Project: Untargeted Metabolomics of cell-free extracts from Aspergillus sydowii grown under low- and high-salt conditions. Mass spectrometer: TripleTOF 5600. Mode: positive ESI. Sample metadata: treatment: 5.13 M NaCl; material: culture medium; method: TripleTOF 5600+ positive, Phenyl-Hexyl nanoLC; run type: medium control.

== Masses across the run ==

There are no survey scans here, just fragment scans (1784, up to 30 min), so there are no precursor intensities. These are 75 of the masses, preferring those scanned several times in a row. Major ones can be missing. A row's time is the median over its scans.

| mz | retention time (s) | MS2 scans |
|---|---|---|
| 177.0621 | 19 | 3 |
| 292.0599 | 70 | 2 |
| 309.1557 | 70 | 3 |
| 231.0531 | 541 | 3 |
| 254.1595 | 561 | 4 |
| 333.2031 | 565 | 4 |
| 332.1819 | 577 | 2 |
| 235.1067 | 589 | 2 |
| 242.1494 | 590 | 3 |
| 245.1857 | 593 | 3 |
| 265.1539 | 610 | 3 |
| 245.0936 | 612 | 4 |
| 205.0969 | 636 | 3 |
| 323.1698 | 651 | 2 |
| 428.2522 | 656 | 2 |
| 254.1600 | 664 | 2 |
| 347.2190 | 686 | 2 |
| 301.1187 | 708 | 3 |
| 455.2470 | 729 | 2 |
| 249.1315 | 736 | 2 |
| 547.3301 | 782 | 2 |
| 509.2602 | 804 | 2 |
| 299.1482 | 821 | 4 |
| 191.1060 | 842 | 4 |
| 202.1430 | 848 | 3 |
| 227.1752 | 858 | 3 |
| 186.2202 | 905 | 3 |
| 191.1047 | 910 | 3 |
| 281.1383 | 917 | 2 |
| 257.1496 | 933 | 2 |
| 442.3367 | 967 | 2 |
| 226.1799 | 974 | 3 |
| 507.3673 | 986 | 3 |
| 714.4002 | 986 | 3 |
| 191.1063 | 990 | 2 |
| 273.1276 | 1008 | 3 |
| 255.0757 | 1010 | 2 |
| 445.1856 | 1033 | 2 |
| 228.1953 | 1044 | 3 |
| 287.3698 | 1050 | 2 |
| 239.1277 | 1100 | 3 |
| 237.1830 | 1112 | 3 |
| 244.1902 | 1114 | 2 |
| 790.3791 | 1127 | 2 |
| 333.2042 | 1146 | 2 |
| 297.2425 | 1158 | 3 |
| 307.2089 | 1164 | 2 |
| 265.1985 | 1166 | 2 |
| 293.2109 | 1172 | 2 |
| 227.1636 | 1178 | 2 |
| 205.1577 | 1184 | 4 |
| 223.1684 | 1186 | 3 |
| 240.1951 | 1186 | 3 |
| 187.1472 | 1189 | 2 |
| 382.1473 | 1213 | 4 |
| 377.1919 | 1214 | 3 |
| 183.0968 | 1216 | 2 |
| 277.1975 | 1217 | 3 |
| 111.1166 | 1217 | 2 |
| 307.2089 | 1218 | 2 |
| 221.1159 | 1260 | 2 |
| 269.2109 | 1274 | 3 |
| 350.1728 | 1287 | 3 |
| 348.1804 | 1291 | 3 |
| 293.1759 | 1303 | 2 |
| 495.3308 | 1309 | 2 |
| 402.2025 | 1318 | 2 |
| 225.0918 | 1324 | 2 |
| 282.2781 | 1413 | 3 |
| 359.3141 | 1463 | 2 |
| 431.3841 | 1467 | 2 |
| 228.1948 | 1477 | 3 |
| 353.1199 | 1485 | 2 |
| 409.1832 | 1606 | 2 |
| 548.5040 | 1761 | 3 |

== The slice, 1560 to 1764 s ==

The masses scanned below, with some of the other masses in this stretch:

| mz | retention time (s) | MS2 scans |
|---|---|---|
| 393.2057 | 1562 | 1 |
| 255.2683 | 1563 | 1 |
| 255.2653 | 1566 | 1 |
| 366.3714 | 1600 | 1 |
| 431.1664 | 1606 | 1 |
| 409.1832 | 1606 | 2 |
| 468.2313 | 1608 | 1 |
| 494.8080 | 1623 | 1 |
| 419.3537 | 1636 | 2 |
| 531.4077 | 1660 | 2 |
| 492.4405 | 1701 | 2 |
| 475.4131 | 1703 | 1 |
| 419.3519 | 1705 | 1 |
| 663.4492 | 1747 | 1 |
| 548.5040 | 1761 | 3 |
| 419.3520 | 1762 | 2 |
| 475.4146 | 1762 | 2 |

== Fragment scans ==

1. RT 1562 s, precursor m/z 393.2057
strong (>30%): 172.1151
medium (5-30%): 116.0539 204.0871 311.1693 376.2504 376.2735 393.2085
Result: Ion C18H37N2OS3+, likely [M+H]+ of C18H36N2OS3; structure open.
Candidates for C18H36N2OS3 [M+H]+, with the chance of each: CCCCN(CCCC)C(=O)SSC(=S)N(CCCC)CCCC (in silico) 10%; CCCCN(CCCC)C(=S)S(=O)C(=S)N(CCCC)CCCC (in silico) 5%; other 85%
Fragment ions: 116.0539 = C5H10NS+; 172.1151 = C9H18NS+; 204.0871 = C9H18NS2+; 393.2085 = C18H37N2OS3+ (precursor)

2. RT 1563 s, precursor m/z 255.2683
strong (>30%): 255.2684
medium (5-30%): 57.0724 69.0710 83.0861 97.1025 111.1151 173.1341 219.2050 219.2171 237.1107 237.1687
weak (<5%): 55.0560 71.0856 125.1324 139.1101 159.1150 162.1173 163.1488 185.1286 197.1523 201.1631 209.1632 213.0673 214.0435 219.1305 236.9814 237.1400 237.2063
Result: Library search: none. Formula: undetermined. Fragments with one fitting formula: 125.1324 C9H17+, 97.1025 C7H13+, 83.0861 C6H11+, 71.0856 C5H11+, 69.0710 C5H9+.

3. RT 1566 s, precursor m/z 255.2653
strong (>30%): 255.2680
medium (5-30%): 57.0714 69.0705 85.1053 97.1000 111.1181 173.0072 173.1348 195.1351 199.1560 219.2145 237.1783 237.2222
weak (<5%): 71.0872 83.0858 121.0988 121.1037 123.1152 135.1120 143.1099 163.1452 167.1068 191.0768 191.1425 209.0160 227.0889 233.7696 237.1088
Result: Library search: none. Formula: undetermined. Fragments with one fitting formula: 97.1000 C7H13+.

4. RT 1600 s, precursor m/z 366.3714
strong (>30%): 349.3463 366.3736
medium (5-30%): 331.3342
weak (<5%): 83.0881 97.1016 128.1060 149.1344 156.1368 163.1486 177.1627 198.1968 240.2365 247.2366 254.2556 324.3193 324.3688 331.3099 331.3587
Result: Ion formula probably C24H48NO+.
Fragment ions: 97.1016 = C7H13+; 128.1060 = C7H14NO+; 156.1368 = C9H18NO+; 163.1486 = C12H19+; 177.1627 = C13H21+; 331.3342 = C24H43+ (H2O + NH3 lost); 349.3463 = C24H45O+ (NH3 lost); 366.3736 = C24H48NO+ (precursor)

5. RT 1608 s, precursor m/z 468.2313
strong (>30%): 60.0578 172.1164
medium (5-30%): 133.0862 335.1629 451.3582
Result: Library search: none. Candidate ion formulas, none certain: C26H34N3O3S+, score 0.22.

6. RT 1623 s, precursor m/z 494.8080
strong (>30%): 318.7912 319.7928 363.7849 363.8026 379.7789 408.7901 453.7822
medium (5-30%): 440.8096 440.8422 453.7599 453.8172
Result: Likely inorganic or metal-containing ion.

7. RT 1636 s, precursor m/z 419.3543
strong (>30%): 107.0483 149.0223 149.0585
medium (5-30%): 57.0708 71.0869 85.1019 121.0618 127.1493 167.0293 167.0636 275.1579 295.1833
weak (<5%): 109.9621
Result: Ion C27H47O3+, likely [M+H]+ of C27H46O3; structure open. Likely class: Fatty Acyls.
Candidates for C27H46O3 [M+H]+, with the chance of each: octadecyl 3-(4-hydroxyphenyl)propanoate, CCCCCCCCCCCCCCCCCCOC(=O)CCc1ccc(O)cc1 29%; other 71%
Fragment ions: 57.0708 = C4H9+; 71.0869 = C5H11+; 85.1019 = C6H13+; 107.0483 = C7H7O+; 127.1493 = C9H19+; 149.0585 = C9H9O2+

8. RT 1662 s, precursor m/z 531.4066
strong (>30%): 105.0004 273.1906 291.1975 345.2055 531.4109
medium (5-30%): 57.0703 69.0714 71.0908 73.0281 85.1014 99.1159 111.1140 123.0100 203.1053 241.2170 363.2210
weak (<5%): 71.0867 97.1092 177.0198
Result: Ion C30H59O5S+, likely [M+H]+ of C30H58O5S; structure open. Likely class: Carboxylic acids and derivatives.
Candidates for C30H58O5S [M+H]+, with the chance of each: CCCCCCCCCCCCOC(=O)CCSCCC(=O)OCCCCCCCCCCCCO (in silico) 14%; Didodecyl 3,3'-sulphinylbispropionate, CCCCCCCCCCCCOC(=O)CC[S+]([O-])CCC(=O)OCCCCCCCCCCCC 13%; CCCCCCCCCCCCOC(=O)CCSCCC(=O)OCCCCCCC(O)CCCCC 8%; other 65%
Fragment ions: 57.0703 = C4H9+; 69.0714 = C5H9+; 71.0867 = C5H11+; 73.0281 = C3H5O2+; 85.1014 = C6H13+; 99.1159 = C7H15+; 105.0004 = C3H5O2S+; 123.0100 = C3H7O3S+; 203.1053 = C13H15O2+; 241.2170 = C15H29O2+; 273.1906 = C15H29O2S+; 363.2210 = C18H35O5S+; 531.4109 = C30H59O5S+ (precursor)

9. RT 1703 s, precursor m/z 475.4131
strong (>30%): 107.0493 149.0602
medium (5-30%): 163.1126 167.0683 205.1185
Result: Tentatively octadecyl 3-(3-tert-butyl-4-hydroxyphenyl)propanoate, CCCCCCCCCCCCCCCCCCOC(=O)CCc1ccc(O)c(C(C)(C)C)c1 or a related isomer (C31H54O3, [M+H]+). Likely class: Fatty Acyls.
Candidates for C31H54O3 [M+H]+, with the chance of each: octadecyl 3-(3-tert-butyl-4-hydroxyphenyl)propanoate, CCCCCCCCCCCCCCCCCCOC(=O)CCc1ccc(O)c(C(C)(C)C)c1 43%; tetradecyl 3-(3,5-ditert-butyl-4-hydroxyphenyl)propanoate, CCCCCCCCCCCCCCOC(=O)CCc1cc(C(C)(C)C)c(O)c(C(C)(C)C)c1 4%; other 53%
Fragment ions: 107.0493 = C7H7O+; 149.0602 = C9H9O2+; 163.1126 = C11H15O+

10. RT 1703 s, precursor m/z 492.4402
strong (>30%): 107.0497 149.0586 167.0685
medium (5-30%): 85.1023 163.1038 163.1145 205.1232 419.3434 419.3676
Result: Elutes with scan 9, and the two masses fit one molecule, C31H54O3, as [M+H]+ there and [M+NH4]+ here. Tentatively octadecyl 3-(3-tert-butyl-4-hydroxyphenyl)propanoate, CCCCCCCCCCCCCCCCCCOC(=O)CCc1ccc(O)c(C(C)(C)C)c1 or a related isomer (C31H54O3, [M+NH4]+). Likely class: Fatty Acyls.
Fragment ions: 85.1023 = C6H13+; 107.0497 = C7H7O+; 149.0586 = C9H9O2+; 167.0685 = C9H11O3+; 205.1232 = C13H17O2+

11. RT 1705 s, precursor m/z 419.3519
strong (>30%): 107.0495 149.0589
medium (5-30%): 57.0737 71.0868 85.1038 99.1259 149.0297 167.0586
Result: Ion C27H47O3+, likely [M+H]+ of C27H46O3; structure open. Likely class: Fatty Acyls.
Candidates for C27H46O3 [M+H]+, with the chance of each: octadecyl 3-(4-hydroxyphenyl)propanoate, CCCCCCCCCCCCCCCCCCOC(=O)CCc1ccc(O)cc1 29%; other 71%
Fragment ions: 71.0868 = C5H11+; 107.0495 = C7H7O+; 149.0589 = C9H9O2+

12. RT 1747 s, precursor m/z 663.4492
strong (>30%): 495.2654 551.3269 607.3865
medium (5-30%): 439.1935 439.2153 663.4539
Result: Tentatively Tris(2,4-di-tert-butylphenyl)phosphate, CC(C)(C)c1ccc(OP(=O)(Oc2ccc(C(C)(C)C)cc2C(C)(C)C)Oc2ccc(C(C)(C)C)cc2C(C)(C)C)c(C(C)(C)C)c1 (C42H63O4P, [M+H]+). A better scan would help confirm this.
Candidates for C42H63O4P [M+H]+, with the chance of each: Tris(2,4-di-tert-butylphenyl)phosphate, CC(C)(C)c1ccc(OP(=O)(Oc2ccc(C(C)(C)C)cc2C(C)(C)C)Oc2ccc(C(C)(C)C)cc2C(C)(C)C)c(C(C)(C)C)c1 65%; tris(3,5-ditert-butylphenyl) phosphate, CC(C)(C)c1cc(OP(=O)(Oc2cc(C(C)(C)C)cc(C(C)(C)C)c2)Oc2cc(C(C)(C)C)cc(C(C)(C)C)c2)cc(C(C)(C)C)c1 4%; other 31%
Fragment ions: 495.2654 = C30H40O4P+; 551.3269 = C34H48O4P+; 607.3865 = C38H56O4P+ (C4H8 lost); 663.4539 = C42H64O4P+ (precursor)

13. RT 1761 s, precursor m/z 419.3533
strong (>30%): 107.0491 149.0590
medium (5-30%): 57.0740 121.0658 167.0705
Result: Ion C27H47O3+, likely [M+H]+ of C27H46O3; structure open.
Candidates for C27H46O3 [M+H]+, with the chance of each: octadecyl 3-(4-hydroxyphenyl)propanoate, CCCCCCCCCCCCCCCCCCOC(=O)CCc1ccc(O)cc1 20%; octadecyl 3-(2-hydroxyphenyl)propanoate, CCCCCCCCCCCCCCCCCCOC(=O)CCc1ccccc1O 12%; decyl 3-(3,5-ditert-butyl-4-hydroxyphenyl)propanoate, CCCCCCCCCCOC(=O)CCc1cc(C(C)(C)C)c(O)c(C(C)(C)C)c1 4%; 3-(4-octadecoxyphenyl)propanoic acid, CCCCCCCCCCCCCCCCCCOc1ccc(CCC(=O)O)cc1 3%; other 61%
Fragment ions: 107.0491 = C7H7O+; 121.0658 = C8H9O+; 149.0590 = C9H9O2+; 167.0705 = C9H11O3+

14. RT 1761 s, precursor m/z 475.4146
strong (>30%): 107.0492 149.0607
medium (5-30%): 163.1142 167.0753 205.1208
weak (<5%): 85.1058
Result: Tentatively octadecyl 3-(3-tert-butyl-4-hydroxyphenyl)propanoate, CCCCCCCCCCCCCCCCCCOC(=O)CCc1ccc(O)c(C(C)(C)C)c1 or a related isomer (C31H54O3, [M+H]+). Likely class: Fatty Acyls.
Candidates for C31H54O3 [M+H]+, with the chance of each: octadecyl 3-(3-tert-butyl-4-hydroxyphenyl)propanoate, CCCCCCCCCCCCCCCCCCOC(=O)CCc1ccc(O)c(C(C)(C)C)c1 41%; tetradecyl 3-(3,5-ditert-butyl-4-hydroxyphenyl)propanoate, CCCCCCCCCCCCCCOC(=O)CCc1cc(C(C)(C)C)c(O)c(C(C)(C)C)c1 4%; other 55%
Fragment ions: 107.0492 = C7H7O+; 149.0607 = C9H9O2+; 205.1208 = C13H17O2+

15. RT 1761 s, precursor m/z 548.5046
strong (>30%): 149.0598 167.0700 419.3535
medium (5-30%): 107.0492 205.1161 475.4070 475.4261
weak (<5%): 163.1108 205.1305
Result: Likely Irganox 1076, CCCCCCCCCCCCCCCCCCOC(=O)CCc1cc(C(C)(C)C)c(O)c(C(C)(C)C)c1 or a close isomer (C35H62O3, [M+NH4]+). Likely class: Fatty Acyls.
Fragment ions: 107.0492 = C7H7O+; 149.0598 = C9H9O2+; 163.1108 = C11H15O+; 167.0700 = C9H11O3+; 419.3535 = C27H47O3+

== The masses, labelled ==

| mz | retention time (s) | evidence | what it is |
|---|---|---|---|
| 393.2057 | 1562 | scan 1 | probably C18H36N2OS3 [M+H]+ |
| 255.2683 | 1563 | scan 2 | unknown |
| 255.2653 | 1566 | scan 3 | unknown |
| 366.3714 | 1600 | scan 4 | tentatively C24H48NO+ |
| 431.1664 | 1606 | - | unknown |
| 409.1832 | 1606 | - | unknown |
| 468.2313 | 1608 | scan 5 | unknown |
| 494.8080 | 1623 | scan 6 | probably an inorganic or metal-containing ion |
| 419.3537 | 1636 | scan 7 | probably C27H46O3 [M+H]+ |
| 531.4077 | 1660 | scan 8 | probably C30H58O5S [M+H]+ |
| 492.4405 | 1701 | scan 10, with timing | probably [M+NH4]+ of the molecule that gives 475.4131 (C31H54O3), usually a lab contaminant |
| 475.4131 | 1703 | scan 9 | tentatively octadecyl 3-(3-tert-butyl-4-hydroxyphenyl)propanoate or an isomer, C31H54O3 [M+H]+, usually a lab contaminant |
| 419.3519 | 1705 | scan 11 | probably C27H46O3 [M+H]+ |
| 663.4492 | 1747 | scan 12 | tentatively Tris(2,4-di-tert-butylphenyl)phosphate, C42H63O4P [M+H]+, usually a lab contaminant |
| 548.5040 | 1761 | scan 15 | likely Irganox 1076 or an isomer, C35H62O3 [M+NH4]+, usually a lab contaminant |
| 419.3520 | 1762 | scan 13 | probably C27H46O3 [M+H]+ |
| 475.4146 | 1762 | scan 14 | tentatively octadecyl 3-(3-tert-butyl-4-hydroxyphenyl)propanoate or an isomer, C31H54O3 [M+H]+, usually a lab contaminant |

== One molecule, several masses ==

- At 1703 s, 2 masses probably come from one molecule, tentatively octadecyl 3-(3-tert-butyl-4-hydroxyphenyl)propanoate or an isomer (C31H54O3), usually a lab contaminant: 475.4131 [M+H]+ and 492.4405 [M+NH4]+.